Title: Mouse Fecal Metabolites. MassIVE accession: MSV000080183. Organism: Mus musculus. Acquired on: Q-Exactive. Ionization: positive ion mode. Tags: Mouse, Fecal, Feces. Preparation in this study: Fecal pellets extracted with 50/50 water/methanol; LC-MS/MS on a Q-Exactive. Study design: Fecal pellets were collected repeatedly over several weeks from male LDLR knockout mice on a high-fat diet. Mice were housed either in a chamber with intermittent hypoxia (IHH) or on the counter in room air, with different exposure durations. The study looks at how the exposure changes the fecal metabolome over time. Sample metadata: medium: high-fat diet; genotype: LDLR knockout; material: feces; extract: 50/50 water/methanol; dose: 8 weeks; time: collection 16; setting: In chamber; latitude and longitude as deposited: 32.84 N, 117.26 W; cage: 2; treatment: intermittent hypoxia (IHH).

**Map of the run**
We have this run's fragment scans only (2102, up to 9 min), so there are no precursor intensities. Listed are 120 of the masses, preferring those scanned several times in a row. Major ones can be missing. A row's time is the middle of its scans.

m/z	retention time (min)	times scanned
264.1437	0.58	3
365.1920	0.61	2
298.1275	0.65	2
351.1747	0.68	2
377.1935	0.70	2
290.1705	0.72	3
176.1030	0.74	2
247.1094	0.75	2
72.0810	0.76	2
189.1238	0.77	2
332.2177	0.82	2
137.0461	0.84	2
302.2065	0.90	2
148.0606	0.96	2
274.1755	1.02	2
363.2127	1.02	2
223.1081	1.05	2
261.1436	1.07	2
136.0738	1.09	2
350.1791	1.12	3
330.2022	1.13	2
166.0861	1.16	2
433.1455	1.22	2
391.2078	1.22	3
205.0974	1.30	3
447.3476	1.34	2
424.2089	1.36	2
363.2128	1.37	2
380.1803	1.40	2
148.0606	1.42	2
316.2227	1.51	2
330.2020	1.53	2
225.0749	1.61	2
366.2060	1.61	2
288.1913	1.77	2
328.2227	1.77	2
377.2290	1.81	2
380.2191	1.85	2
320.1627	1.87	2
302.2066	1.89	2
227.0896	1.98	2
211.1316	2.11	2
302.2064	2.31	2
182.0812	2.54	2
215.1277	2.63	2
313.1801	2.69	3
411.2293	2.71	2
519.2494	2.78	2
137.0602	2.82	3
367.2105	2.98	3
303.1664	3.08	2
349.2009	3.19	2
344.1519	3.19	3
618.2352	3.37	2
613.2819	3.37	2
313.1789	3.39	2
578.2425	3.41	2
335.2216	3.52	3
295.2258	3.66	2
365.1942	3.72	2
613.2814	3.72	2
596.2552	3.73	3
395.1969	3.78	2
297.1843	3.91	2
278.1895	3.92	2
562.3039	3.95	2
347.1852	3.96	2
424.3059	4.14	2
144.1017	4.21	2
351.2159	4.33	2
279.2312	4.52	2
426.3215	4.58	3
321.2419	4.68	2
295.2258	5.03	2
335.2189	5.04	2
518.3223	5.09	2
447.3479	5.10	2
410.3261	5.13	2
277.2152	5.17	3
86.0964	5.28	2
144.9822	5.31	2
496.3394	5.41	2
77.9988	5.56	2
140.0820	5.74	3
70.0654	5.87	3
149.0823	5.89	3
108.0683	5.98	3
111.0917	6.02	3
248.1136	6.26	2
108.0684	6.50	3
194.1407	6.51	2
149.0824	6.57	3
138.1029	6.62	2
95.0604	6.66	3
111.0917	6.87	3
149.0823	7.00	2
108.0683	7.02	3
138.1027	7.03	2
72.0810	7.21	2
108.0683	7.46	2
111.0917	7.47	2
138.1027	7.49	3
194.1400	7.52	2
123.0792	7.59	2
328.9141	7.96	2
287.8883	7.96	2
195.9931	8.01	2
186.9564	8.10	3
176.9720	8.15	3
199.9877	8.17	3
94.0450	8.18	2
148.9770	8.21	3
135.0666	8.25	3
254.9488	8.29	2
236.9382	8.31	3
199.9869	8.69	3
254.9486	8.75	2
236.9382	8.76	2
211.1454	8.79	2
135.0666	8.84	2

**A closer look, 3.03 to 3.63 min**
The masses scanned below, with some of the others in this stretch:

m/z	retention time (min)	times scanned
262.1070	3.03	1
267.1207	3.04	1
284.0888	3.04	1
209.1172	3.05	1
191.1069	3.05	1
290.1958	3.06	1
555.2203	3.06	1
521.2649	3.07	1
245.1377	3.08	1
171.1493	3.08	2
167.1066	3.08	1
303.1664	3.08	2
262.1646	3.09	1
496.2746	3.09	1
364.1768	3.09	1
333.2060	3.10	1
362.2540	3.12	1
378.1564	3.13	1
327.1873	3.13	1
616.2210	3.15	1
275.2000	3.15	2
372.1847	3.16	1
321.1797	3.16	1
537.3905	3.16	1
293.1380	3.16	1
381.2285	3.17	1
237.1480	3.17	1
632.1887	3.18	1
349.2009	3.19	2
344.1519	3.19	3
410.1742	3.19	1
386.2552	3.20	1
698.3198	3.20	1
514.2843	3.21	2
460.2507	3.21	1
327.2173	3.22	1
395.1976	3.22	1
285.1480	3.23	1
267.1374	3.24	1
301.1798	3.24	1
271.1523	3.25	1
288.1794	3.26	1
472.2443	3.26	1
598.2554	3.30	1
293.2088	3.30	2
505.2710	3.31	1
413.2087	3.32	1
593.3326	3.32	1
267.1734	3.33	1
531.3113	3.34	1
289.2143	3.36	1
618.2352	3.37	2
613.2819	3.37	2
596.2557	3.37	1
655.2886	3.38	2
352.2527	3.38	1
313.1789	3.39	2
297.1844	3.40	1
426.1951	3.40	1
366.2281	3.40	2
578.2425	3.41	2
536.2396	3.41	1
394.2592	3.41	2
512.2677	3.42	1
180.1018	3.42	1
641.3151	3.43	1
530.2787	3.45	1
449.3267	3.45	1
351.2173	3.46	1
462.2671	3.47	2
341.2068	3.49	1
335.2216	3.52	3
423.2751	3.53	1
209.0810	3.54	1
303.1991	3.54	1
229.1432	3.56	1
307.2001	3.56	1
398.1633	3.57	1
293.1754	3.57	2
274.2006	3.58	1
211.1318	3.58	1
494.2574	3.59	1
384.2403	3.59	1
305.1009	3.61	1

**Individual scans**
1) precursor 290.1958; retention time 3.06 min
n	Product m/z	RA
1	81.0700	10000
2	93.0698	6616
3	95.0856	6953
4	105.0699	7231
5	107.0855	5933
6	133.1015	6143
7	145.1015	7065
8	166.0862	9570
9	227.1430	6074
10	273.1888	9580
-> Ion formula probably C14H28NO5+. A better scan would help confirm this. Estimated probability 0.85.
Peak assignments: 81.0700: C6H9+ | 93.0698: C7H9+ | 95.0856: C7H11+ (loss of C7H17NO5) | 105.0699: C8H9+ | 107.0855: C8H11+ | 133.1015: C10H13+ | 145.1015: C11H13+

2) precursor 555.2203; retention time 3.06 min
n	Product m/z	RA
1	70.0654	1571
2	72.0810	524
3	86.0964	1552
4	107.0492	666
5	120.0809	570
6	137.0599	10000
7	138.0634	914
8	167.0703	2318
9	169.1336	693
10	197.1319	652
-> Low-mass fragments fit 120.0809 C8H10N+, 86.0964 C5H12N+, 72.0810 C4H10N+, 70.0654 C4H8N+. No formula scored well. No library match.

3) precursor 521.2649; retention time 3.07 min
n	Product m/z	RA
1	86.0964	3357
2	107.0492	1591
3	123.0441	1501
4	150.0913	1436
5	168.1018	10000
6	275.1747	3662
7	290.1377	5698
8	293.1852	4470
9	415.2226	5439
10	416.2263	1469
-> Low-mass fragments fit 86.0964 C5H12N+. No formula scored well. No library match.

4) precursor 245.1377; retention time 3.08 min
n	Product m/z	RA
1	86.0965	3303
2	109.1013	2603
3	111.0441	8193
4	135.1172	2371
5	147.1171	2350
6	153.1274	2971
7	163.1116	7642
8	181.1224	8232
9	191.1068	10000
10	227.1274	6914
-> Mass differences fit H2O to 227.1274, 3 H2O to 191.1068, CH2O2 + H2O to 181.1224. Low-mass fragments fit 147.1171 C11H15+, 135.1172 C10H15+, 109.1013 C8H13+, 86.0965 C5H12N+. No formula scored well. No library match.

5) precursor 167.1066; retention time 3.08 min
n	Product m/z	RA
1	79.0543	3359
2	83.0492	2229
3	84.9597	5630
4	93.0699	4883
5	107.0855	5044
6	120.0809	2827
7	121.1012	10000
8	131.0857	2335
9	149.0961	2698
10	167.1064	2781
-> Mass differences fit H2O to 149.0961, 2 H2O to 131.0857, CH2O2 to 121.1012, C2H4O2 to 107.0855. Low-mass fragments fit 121.1012 C9H13+, 120.0809 C8H10N+, 107.0855 C8H11+, 93.0699 C7H9+, 79.0543 C6H7+. No formula scored well. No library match.

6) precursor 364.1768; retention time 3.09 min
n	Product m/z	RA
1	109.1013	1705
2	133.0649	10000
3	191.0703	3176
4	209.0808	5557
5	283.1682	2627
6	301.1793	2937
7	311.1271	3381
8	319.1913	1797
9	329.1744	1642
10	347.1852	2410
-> Ion C19H26NO6+, likely [M+NH4]+ of C19H22O6; structure open. A better scan would help confirm this. Estimated probability 0.75.
Peak assignments: 109.1013: C8H13+ | 133.0649: C9H9O+ | 191.0703: C11H11O3+ (loss of C8H15NO3) | 209.0808: C11H13O4+ (loss of C8H13NO2) | 311.1271: C19H19O4+ (loss of 2 H2O + NH3)

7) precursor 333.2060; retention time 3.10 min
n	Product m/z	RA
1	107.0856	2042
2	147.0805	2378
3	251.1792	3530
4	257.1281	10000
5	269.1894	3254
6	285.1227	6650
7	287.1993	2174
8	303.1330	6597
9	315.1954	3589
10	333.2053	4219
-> Ion C20H29O4+, likely [M+H]+ of C20H28O4; structure open. Estimated probability 0.89.
Peak assignments: 107.0856: C8H11+ | 147.0805: C10H11O+ (loss of C10H18O3) | 251.1792: C19H23+ | 269.1894: C19H25O+ (loss of CH2O2 + H2O) | 287.1993: C19H27O2+ (loss of CH2O2) | 315.1954: C20H27O3+ (loss of H2O) | 333.2053: C20H29O4+ (precursor)

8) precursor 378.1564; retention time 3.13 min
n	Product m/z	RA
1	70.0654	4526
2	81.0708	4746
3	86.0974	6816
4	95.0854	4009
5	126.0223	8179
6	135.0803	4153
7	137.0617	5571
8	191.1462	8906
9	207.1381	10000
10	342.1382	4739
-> Ion formula probably C16H28NO7S+. Estimated probability 0.52.
Peak assignments: 70.0654: C4H8N+ | 81.0708: C6H9+ | 86.0974: C5H12N+ | 95.0854: C7H11+ | 126.0223: C2H8NO3S+ | 135.0803: C9H11O+ | 191.1462: C10H23OS+ (loss of C6H5NO6) | 207.1381: C13H19O2+ (loss of C3H9NO5S) | 342.1382: C16H24NO5S+ (loss of 2 H2O)

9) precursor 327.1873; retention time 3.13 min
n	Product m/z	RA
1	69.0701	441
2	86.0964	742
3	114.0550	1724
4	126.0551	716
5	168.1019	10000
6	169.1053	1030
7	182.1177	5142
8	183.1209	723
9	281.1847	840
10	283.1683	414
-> Low-mass fragments fit 114.0550 C5H8NO2+, 86.0964 C5H12N+. Ranked ion formulas (unconfirmed): C11H27N4O7+, score 0.15. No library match.

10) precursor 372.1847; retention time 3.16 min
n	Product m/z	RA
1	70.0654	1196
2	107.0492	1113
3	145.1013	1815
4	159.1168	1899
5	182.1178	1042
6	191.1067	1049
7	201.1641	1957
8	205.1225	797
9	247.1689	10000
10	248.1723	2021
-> Ion formula probably C18H30NO5S+. Estimated probability 0.54.
Peak assignments: 70.0654: C4H8N+ | 107.0492: C7H7O+ | 145.1013: C11H13+ | 159.1168: C12H15+ | 182.1178: C10H16NO2+ (loss of C8H14O3S) | 191.1067: C12H15O2+ (loss of C6H15NO3S) | 201.1641: C15H21+ (loss of C3H9NO5S) | 205.1225: C13H17O2+ (loss of C5H13NO3S) | 247.1689: C16H23O2+ (loss of C2H7NO3S)

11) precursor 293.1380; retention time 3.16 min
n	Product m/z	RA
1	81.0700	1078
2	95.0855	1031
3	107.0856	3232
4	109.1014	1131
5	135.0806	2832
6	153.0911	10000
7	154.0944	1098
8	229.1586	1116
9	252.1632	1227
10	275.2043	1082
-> Ion C16H21O5+, likely [M+H]+ of C16H20O5; structure open. Estimated probability 0.72.
Peak assignments: 81.0700: C6H9+ | 95.0855: C7H11+ (loss of C9H10O5) | 107.0856: C8H11+ (loss of C8H10O5) | 109.1014: C8H13+ (loss of C8H8O5) | 135.0806: C9H11O+ (loss of C7H10O4) | 153.0911: C9H13O2+ (loss of C7H8O3)

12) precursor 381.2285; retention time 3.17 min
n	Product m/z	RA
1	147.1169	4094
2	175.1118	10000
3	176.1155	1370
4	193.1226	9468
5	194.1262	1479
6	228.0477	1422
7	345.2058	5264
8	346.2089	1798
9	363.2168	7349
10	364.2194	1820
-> Ion C21H33O6+, likely [M+H]+ of C21H32O6; structure open. Estimated probability 0.75.
Peak assignments: 147.1169: C11H15+ | 175.1118: C12H15O+ | 193.1226: C12H17O2+ (loss of C9H16O4) | 345.2058: C21H29O4+ (loss of 2 H2O) | 363.2168: C21H31O5+ (loss of H2O)

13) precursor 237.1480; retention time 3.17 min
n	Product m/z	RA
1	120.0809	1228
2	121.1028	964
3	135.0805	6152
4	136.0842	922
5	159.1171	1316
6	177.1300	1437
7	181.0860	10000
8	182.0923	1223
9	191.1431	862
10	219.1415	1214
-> Mass differences fit C4H8 to 181.0860. Ranked ion formulas (unconfirmed): C14H21O3+, score 0.76. Under C14H21O3+: fragment formulas: 191.1431 C13H19O+, 181.0860 C10H13O3+, 159.1171 C12H15+, 135.0805 C9H11O+. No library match.

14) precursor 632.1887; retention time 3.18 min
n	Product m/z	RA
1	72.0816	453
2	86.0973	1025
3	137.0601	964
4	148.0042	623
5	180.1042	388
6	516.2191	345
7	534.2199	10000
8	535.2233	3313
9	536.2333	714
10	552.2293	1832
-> Mass differences fit SO3 to 552.2293. Low-mass fragments fit 86.0973 C5H12N+. No formula scored well. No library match.

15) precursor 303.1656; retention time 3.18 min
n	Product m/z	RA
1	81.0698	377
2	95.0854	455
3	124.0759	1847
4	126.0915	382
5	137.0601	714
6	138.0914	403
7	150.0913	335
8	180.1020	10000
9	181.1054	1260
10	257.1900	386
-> Ranked ion formulas (unconfirmed): C12H23N4O5+, score 0.12. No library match.

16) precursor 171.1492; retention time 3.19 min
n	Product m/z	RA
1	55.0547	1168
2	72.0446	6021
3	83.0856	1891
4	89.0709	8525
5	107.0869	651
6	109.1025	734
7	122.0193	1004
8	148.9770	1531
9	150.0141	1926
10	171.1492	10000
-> [M+H]+ of C9H18N2O; best candidate, uncertain: 3-Cyclohexyl-1,1-dimethylurea, CN(C)C(=O)NC1CCCCC1. Estimated probability 0.62.
Peak assignments: 55.0547: C4H7+ (loss of C5H12N2O) | 72.0446: C3H6NO+ (loss of C6H13N) | 83.0856: C6H11+ (loss of C3H8N2O) | 89.0709: C3H9N2O+ (loss of C6H10) | 171.1492: C9H19N2O+ (precursor)
Structure candidates for C9H18N2O [M+H]+, most likely first: 3-Cyclohexyl-1,1-dimethylurea, CN(C)C(=O)NC1CCCCC1 (62%) | something else (38%)

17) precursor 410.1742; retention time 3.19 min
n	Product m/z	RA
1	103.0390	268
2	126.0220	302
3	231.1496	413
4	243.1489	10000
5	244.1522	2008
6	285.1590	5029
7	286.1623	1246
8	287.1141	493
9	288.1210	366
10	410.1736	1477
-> Ion formula probably C19H28N3O5S+. Estimated probability 0.58.
Peak assignments: 231.1496: C14H19N2O+ (loss of C5H9NO4S) | 243.1489: C15H19N2O+ (loss of C4H9NO4S) | 285.1590: C17H21N2O2+ (loss of C2H7NO3S) | 410.1736: C19H28N3O5S+ (precursor)

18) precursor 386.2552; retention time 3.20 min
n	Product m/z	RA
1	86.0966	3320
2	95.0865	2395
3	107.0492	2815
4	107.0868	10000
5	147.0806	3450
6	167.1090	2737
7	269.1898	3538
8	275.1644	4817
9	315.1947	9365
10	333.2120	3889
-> Composition C20H36NO6+; not identified further.

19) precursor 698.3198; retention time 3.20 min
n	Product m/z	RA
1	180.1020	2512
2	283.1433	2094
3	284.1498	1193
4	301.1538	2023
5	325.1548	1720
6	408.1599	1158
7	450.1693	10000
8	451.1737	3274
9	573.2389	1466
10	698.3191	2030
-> Ion C35H48N5O8S+, likely [M+H]+ of C35H47N5O8S; structure open. Estimated probability 0.84. Likely class: Tetrapyrroles and derivatives.
Peak assignments: 180.1020: C10H14NO2+ | 408.1599: C19H26N3O5S+ | 698.3191: C35H48N5O8S+ (precursor)

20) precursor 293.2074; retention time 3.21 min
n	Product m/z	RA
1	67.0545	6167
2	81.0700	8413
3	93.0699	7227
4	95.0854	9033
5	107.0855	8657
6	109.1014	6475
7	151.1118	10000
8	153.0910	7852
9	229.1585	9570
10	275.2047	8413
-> Low-mass fragments fit 109.1014 C8H13+, 95.0854 C7H11+, 93.0699 C7H9+, 81.0700 C6H9+, 67.0545 C5H7+. No formula scored well. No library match.

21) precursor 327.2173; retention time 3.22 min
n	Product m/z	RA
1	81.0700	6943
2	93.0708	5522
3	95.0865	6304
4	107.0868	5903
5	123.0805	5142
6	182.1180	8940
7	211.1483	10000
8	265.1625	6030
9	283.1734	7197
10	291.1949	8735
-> Ion C18H31O5+, likely [M+H]+ of C18H30O5; structure open. A better scan would help confirm this. Estimated probability 0.73.
Peak assignments: 81.0700: C6H9+ | 93.0708: C7H9+ | 95.0865: C7H11+ | 123.0805: C8H11O+ | 211.1483: C16H19+ | 291.1949: C18H27O3+ (loss of 2 H2O)

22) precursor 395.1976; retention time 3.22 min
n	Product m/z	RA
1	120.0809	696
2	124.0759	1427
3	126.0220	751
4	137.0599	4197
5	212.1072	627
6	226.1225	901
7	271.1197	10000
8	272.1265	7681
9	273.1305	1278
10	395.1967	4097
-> Ion formula probably C23H27N2O4+. Estimated probability 0.81.
Peak assignments: 120.0809: C8H10N+ | 124.0759: C7H10NO+ | 137.0599: C8H9O2+ | 212.1072: C14H14NO+ (loss of C9H13NO3) | 226.1225: C15H16NO+ (loss of C8H11NO3) | 271.1197: C16H17NO3+• | 272.1265: C16H18NO3+ (loss of C7H9NO) | 395.1967: C23H27N2O4+ (precursor)

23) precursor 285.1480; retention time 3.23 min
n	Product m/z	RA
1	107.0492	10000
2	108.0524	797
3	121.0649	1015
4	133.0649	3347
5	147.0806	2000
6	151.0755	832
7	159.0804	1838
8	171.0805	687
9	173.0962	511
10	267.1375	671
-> C18H22O4, seen as [M+H-H2O]+. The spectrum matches Enterodiol, OCC(Cc1cccc(O)c1)C(CO)Cc1cccc(O)c1 (MSI level 2). (Lignans, neolignans and related compounds > Dibenzylbutane lignans).
Peak assignments: 107.0492: C7H7O+ (piece *Cc1cccc(O)c1) | 121.0649: C8H9O+ (loss of C10H12O2) | 133.0649: C9H9O+ (loss of C9H12O2) | 147.0806: C10H11O+ (loss of C8H10O2) | 159.0804: C11H11O+ (loss of C7H10O2) | 173.0962: C12H13O+ (loss of C6H8O2) | 267.1375: C18H19O2+ (loss of H2O)

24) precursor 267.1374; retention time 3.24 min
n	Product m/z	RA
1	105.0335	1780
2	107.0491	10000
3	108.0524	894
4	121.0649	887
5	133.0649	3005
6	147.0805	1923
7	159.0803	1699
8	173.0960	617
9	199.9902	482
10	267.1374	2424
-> Comes out with scan 23, and the two masses fit one molecule, C18H22O4, as [M+H-H2O]+ there and [M+H-2H2O]+ here. The ion is then C18H19O2+.
Peak assignments: 105.0335: C7H5O+ (loss of C11H14O) | 107.0491: C7H7O+ (loss of C11H12O) | 121.0649: C8H9O+ (loss of C10H10O) | 133.0649: C9H9O+ (loss of C9H10O) | 147.0805: C10H11O+ (loss of C8H8O) | 159.0803: C11H11O+ (loss of C7H8O) | 173.0960: C12H13O+ (loss of C6H6O) | 267.1374: C18H19O2+ (precursor)
Structure candidates for C18H18O2 [M+H]+, most likely first: 4b,5,6,10b,11,12-hexahydrochrysene-2,8-diol, Oc1ccc2c(c1)CCC1c3ccc(O)cc3CCC21 (8%) | Oc1ccc2c(c1)CCC1(C2)Cc2ccc(O)cc2C1 (5%) | Oc1ccc2c(c1)CC1(CC2)Cc2ccc(O)cc2C1 (4%) | something else (83%)

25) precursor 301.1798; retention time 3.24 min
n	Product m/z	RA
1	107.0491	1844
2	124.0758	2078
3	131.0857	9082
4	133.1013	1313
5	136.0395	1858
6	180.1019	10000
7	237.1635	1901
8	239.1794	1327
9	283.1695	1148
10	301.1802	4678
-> Composition C19H25O3+; not identified further. Estimated probability 0.97.
Peak assignments: 107.0491: C7H7O+ (loss of C12H18O2) | 131.0857: C10H11+ (loss of C9H14O3) | 133.1013: C10H13+ (loss of C9H12O3) | 237.1635: C18H21+ (loss of CH2O2 + H2O) | 239.1794: C18H23+ (loss of CH2O3) | 283.1695: C19H23O2+ (loss of H2O) | 301.1802: C19H25O3+ (precursor)

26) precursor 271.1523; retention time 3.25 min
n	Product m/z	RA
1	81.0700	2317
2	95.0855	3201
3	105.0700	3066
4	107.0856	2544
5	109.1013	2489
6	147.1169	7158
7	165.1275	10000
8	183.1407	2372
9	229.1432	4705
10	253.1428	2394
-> Ion C14H23O5+, likely [M+H]+ of C14H22O5; structure open. Estimated probability 0.87.
Peak assignments: 81.0700: C6H9+ (loss of C8H14O5) | 95.0855: C7H11+ (loss of C7H12O5) | 105.0700: C8H9+ (loss of C6H14O5) | 107.0856: C8H11+ (loss of C6H12O5) | 109.1013: C8H13+ (loss of C6H10O5) | 147.1169: C11H15+ (loss of C3H8O5) | 165.1275: C11H17O+ (loss of C3H6O4) | 229.1432: C12H21O4+ (loss of C2H2O) | 253.1428: C14H21O4+ (loss of H2O)

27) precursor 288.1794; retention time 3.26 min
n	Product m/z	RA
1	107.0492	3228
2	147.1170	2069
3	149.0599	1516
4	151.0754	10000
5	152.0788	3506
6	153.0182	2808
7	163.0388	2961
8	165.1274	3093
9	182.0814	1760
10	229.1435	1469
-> Elutes with scan 26, and the two masses fit one molecule, C14H22O5, as [M+H]+ there and [M+NH4]+ here. The ion is then C14H26NO5+.
Peak assignments: 107.0492: C7H7O+ | 147.1170: C11H15+ | 149.0599: C9H9O2+ | 151.0754: C9H11O2+ | 153.0182: C7H5O4+ | 165.1274: C11H17O+ (loss of C3H9NO4) | 229.1435: C12H21O4+ (loss of C2H5NO)

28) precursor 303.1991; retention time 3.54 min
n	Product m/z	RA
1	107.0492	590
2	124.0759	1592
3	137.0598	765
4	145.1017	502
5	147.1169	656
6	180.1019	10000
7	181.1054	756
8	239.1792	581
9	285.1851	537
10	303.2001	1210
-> No formula scored well. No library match.

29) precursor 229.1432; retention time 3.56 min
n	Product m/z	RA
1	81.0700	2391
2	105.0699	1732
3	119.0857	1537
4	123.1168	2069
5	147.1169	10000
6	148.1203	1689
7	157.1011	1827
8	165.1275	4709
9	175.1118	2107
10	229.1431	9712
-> Probably FA 12:2;O2, C12H20O4, as [M+H]+. Estimated probability 0.77.
Peak assignments: 81.0700: C6H9+ (loss of C6H12O4) | 105.0699: C8H9+ | 119.0857: C9H11+ | 123.1168: C9H15+ (loss of C3H6O4) | 147.1169: C11H15+ | 157.1011: C12H13+ | 165.1275: C11H17O+ (loss of CH2O2 + H2O) | 175.1118: C12H15O+ (loss of 3 H2O) | 229.1431: C12H21O4+ (precursor)

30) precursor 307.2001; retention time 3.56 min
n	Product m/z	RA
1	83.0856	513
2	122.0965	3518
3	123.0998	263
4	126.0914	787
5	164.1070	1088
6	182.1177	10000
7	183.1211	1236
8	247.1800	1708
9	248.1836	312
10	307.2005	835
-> Ion formula probably C17H27N2O3+. Estimated probability 0.51.
Peak assignments: 83.0856: C6H11+ | 122.0965: C8H12N+ (loss of C9H15NO3) | 126.0914: C7H12NO+ (loss of C10H15NO2) | 164.1070: C10H14NO+ (loss of C7H13NO2) | 182.1177: C10H16NO2+ (loss of C7H11NO) | 247.1800: C15H23N2O+ (loss of C2H4O2) | 307.2005: C17H27N2O3+ (precursor)

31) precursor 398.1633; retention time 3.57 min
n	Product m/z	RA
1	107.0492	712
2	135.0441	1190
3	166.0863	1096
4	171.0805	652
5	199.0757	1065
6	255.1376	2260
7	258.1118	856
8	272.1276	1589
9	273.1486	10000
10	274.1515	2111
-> Ion C19H28NO6S+, likely [M+H]+ of C19H27NO6S; structure open. Estimated probability 0.90.
Peak assignments: 107.0492: C7H7O+ | 135.0441: C8H7O2+ | 166.0863: C9H12NO2+ | 171.0805: C12H11O+ | 199.0757: C13H11O2+ | 255.1376: C17H19O2+ | 258.1118: C15H16NO3+ | 272.1276: C16H18NO3+ | 273.1486: C17H21O3+ (loss of C2H7NO3S)

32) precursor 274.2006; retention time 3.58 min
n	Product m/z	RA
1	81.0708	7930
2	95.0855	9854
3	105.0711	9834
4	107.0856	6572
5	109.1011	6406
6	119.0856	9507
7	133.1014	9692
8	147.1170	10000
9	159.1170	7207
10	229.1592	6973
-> Ion formula probably C14H28NO4+. Estimated probability 0.78.
Peak assignments: 81.0708: C6H9+ (loss of C8H19NO4) | 95.0855: C7H11+ (loss of C7H17NO4) | 107.0856: C8H11+ | 109.1011: C8H13+ (loss of C6H15NO4) | 119.0856: C9H11+ | 133.1014: C10H13+ | 147.1170: C11H15+ | 159.1170: C12H15+

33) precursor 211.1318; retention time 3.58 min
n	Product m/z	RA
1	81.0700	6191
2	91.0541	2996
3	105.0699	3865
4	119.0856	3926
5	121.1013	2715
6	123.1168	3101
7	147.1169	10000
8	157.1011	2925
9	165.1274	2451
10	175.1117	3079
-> Elutes with scan 29, and together they fit one molecule, C12H20O4, as [M+H]+ there and [M+H-H2O]+ here. From this scan alone: Mass differences fit 2 H2O to 175.1117, CH2O2 to 165.1274, 3 H2O to 157.1011, CH2O2 + H2O to 147.1169. Low-mass fragments fit 147.1169 C11H15+, 123.1168 C9H15+, 121.1013 C9H13+, 119.0856 C9H11+, 105.0699 C8H9+, 91.0541 C7H7+, 81.0700 C6H9+. No formula scored well. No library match.

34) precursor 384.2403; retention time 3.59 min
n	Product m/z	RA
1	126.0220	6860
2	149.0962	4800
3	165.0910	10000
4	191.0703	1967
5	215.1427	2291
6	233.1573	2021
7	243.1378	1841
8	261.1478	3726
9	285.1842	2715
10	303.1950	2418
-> [M+NH4]+ of C20H30O6, probably CC1CCC2(C)C(CC(O)C(O)C23CO3)C1(C)CCC1=CC(O)OC1=O. A better scan would help confirm this. Estimated probability 0.71.
Peak assignments: 149.0962: C10H13O+ | 165.0910: C10H13O2+ | 191.0703: C11H11O3+ | 285.1842: C19H25O2+ | 303.1950: C19H27O3+
Structure candidates for C20H30O6 [M+NH4]+, most likely first: CC1CCC2(C)C(CC(O)C(O)C23CO3)C1(C)CCC1=CC(O)OC1=O (71%) | something else (29%)

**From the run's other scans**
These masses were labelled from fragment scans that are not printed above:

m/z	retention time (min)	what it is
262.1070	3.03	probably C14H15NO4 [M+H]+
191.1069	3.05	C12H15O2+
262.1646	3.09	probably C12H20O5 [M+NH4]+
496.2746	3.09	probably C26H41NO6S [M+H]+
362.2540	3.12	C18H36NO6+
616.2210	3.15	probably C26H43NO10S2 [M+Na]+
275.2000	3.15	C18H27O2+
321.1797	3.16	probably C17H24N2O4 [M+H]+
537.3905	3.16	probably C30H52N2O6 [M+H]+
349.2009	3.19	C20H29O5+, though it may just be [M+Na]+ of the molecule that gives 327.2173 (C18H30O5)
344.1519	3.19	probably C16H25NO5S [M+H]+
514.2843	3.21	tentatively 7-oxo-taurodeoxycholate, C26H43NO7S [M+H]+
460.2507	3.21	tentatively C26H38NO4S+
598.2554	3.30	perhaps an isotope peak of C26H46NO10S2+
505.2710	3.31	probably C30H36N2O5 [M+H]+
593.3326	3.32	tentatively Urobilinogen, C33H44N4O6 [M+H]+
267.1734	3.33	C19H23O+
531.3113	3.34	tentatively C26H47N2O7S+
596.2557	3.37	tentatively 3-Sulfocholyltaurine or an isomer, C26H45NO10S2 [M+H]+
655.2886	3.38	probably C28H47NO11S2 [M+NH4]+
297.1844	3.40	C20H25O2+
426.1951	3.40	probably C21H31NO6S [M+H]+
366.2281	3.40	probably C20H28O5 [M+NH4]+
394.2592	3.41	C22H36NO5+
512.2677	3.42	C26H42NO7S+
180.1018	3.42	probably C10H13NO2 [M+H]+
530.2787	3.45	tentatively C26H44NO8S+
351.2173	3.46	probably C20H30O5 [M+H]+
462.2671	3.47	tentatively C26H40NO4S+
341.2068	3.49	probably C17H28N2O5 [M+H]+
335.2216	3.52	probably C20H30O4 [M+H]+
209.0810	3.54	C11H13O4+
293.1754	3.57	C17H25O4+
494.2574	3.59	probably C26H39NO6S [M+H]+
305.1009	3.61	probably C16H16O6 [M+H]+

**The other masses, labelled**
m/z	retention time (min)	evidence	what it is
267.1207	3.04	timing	probably [M+Na]+ of the molecule that gives 262.1646 (C12H20O5)
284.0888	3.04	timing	probably [M+Na]+ of the molecule that gives 262.1070 (C14H15NO4)
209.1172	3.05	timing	probably [M+H-2H2O]+ of the molecule that gives 262.1646 (C12H20O5)
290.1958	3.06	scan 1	tentatively C14H28NO5+
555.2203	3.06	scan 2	unlabelled
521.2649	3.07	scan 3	unlabelled
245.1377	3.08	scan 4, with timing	probably [M+H]+ of the molecule that gives 262.1646 (C12H20O5)
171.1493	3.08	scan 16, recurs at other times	tentatively 3-Cyclohexyl-1,1-dimethylurea, C9H18N2O [M+H]+ (perhaps background, or a peak's tail)
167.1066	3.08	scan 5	unlabelled
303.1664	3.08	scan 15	unlabelled
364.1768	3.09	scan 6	probably C19H22O6 [M+NH4]+
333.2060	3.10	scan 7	probably C20H28O4 [M+H]+
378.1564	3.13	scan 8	tentatively C16H28NO7S+
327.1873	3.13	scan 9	unlabelled
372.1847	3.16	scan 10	tentatively C18H30NO5S+
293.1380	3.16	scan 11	probably C16H20O5 [M+H]+
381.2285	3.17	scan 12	probably C21H32O6 [M+H]+
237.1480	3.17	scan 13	unlabelled
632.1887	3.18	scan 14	unlabelled
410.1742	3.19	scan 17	tentatively C19H28N3O5S+
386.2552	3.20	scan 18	probably C20H36NO6+
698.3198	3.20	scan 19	probably C35H47N5O8S [M+H]+
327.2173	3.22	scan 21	probably C18H30O5 [M+H]+
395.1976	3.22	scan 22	tentatively C23H27N2O4+
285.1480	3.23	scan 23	putatively Enterodiol, C18H22O4 [M+H-H2O]+
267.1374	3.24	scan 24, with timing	probably [M+H-2H2O]+ of the molecule that gives 285.1480 (putatively Enterodiol)
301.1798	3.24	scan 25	C19H25O3+
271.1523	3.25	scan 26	probably C14H22O5 [M+H]+
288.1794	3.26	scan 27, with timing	probably [M+NH4]+ of the molecule that gives 271.1523 (C14H22O5)
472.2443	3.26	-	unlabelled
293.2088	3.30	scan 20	unlabelled
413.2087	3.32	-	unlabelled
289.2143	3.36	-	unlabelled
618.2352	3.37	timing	probably [M+Na]+ of the molecule that gives 596.2557 (tentatively 3-Sulfocholyltaurine or an isomer)
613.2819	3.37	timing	probably [M+NH4]+ of the molecule that gives 596.2557 (tentatively 3-Sulfocholyltaurine or an isomer)
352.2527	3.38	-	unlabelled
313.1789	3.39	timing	probably [M+H-2H2O]+ of the molecule that gives 366.2281 (C20H28O5)
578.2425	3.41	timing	probably [M+H-H2O]+ of the molecule that gives 596.2557 (tentatively 3-Sulfocholyltaurine or an isomer)
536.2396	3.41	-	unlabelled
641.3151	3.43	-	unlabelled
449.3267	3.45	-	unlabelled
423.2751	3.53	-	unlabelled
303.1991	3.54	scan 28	unlabelled
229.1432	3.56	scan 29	likely FA 12:2;O2, C12H20O4 [M+H]+
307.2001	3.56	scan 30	tentatively C17H27N2O3+
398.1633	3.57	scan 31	probably C19H27NO6S [M+H]+
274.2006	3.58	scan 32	tentatively C14H28NO4+
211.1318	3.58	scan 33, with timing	probably [M+H-H2O]+ of the molecule that gives 229.1432 (likely FA 12:2;O2)
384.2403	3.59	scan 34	likely CC1CCC2(C)C(CC(O)C(O)C23CO3)C1(C)CCC1=CC(O)OC1=O, C20H30O6 [M+NH4]+

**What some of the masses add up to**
- At 3.03 min, 2 masses probably come from one molecule, C14H15NO4: 262.1070 [M+H]+ and 284.0888 [M+Na]+.
- At 3.09 min, 4 masses probably come from one molecule, C12H20O5: 262.1646 [M+NH4]+, 245.1377 [M+H]+, 267.1207 [M+Na]+ and 209.1172 [M+H-2H2O]+.
- At 3.23 min, 2 masses probably come from one molecule, putatively Enterodiol (C18H22O4): 285.1480 [M+H-H2O]+ and 267.1374 [M+H-2H2O]+.
- At 3.25 min, 2 masses probably come from one molecule, C14H22O5: 271.1523 [M+H]+ and 288.1794 [M+NH4]+.
- At 3.37 min, 4 masses probably come from one molecule, tentatively 3-Sulfocholyltaurine or an isomer (C26H45NO10S2): 596.2557 [M+H]+, 618.2352 [M+Na]+, 613.2819 [M+NH4]+ and 578.2425 [M+H-H2O]+.
- At 3.40 min, 2 masses probably come from one molecule, C20H28O5: 366.2281 [M+NH4]+ and 313.1789 [M+H-2H2O]+.
- At 3.56 min, 2 masses probably come from one molecule, likely FA 12:2;O2 (C12H20O4): 229.1432 [M+H]+ and 211.1318 [M+H-H2O]+.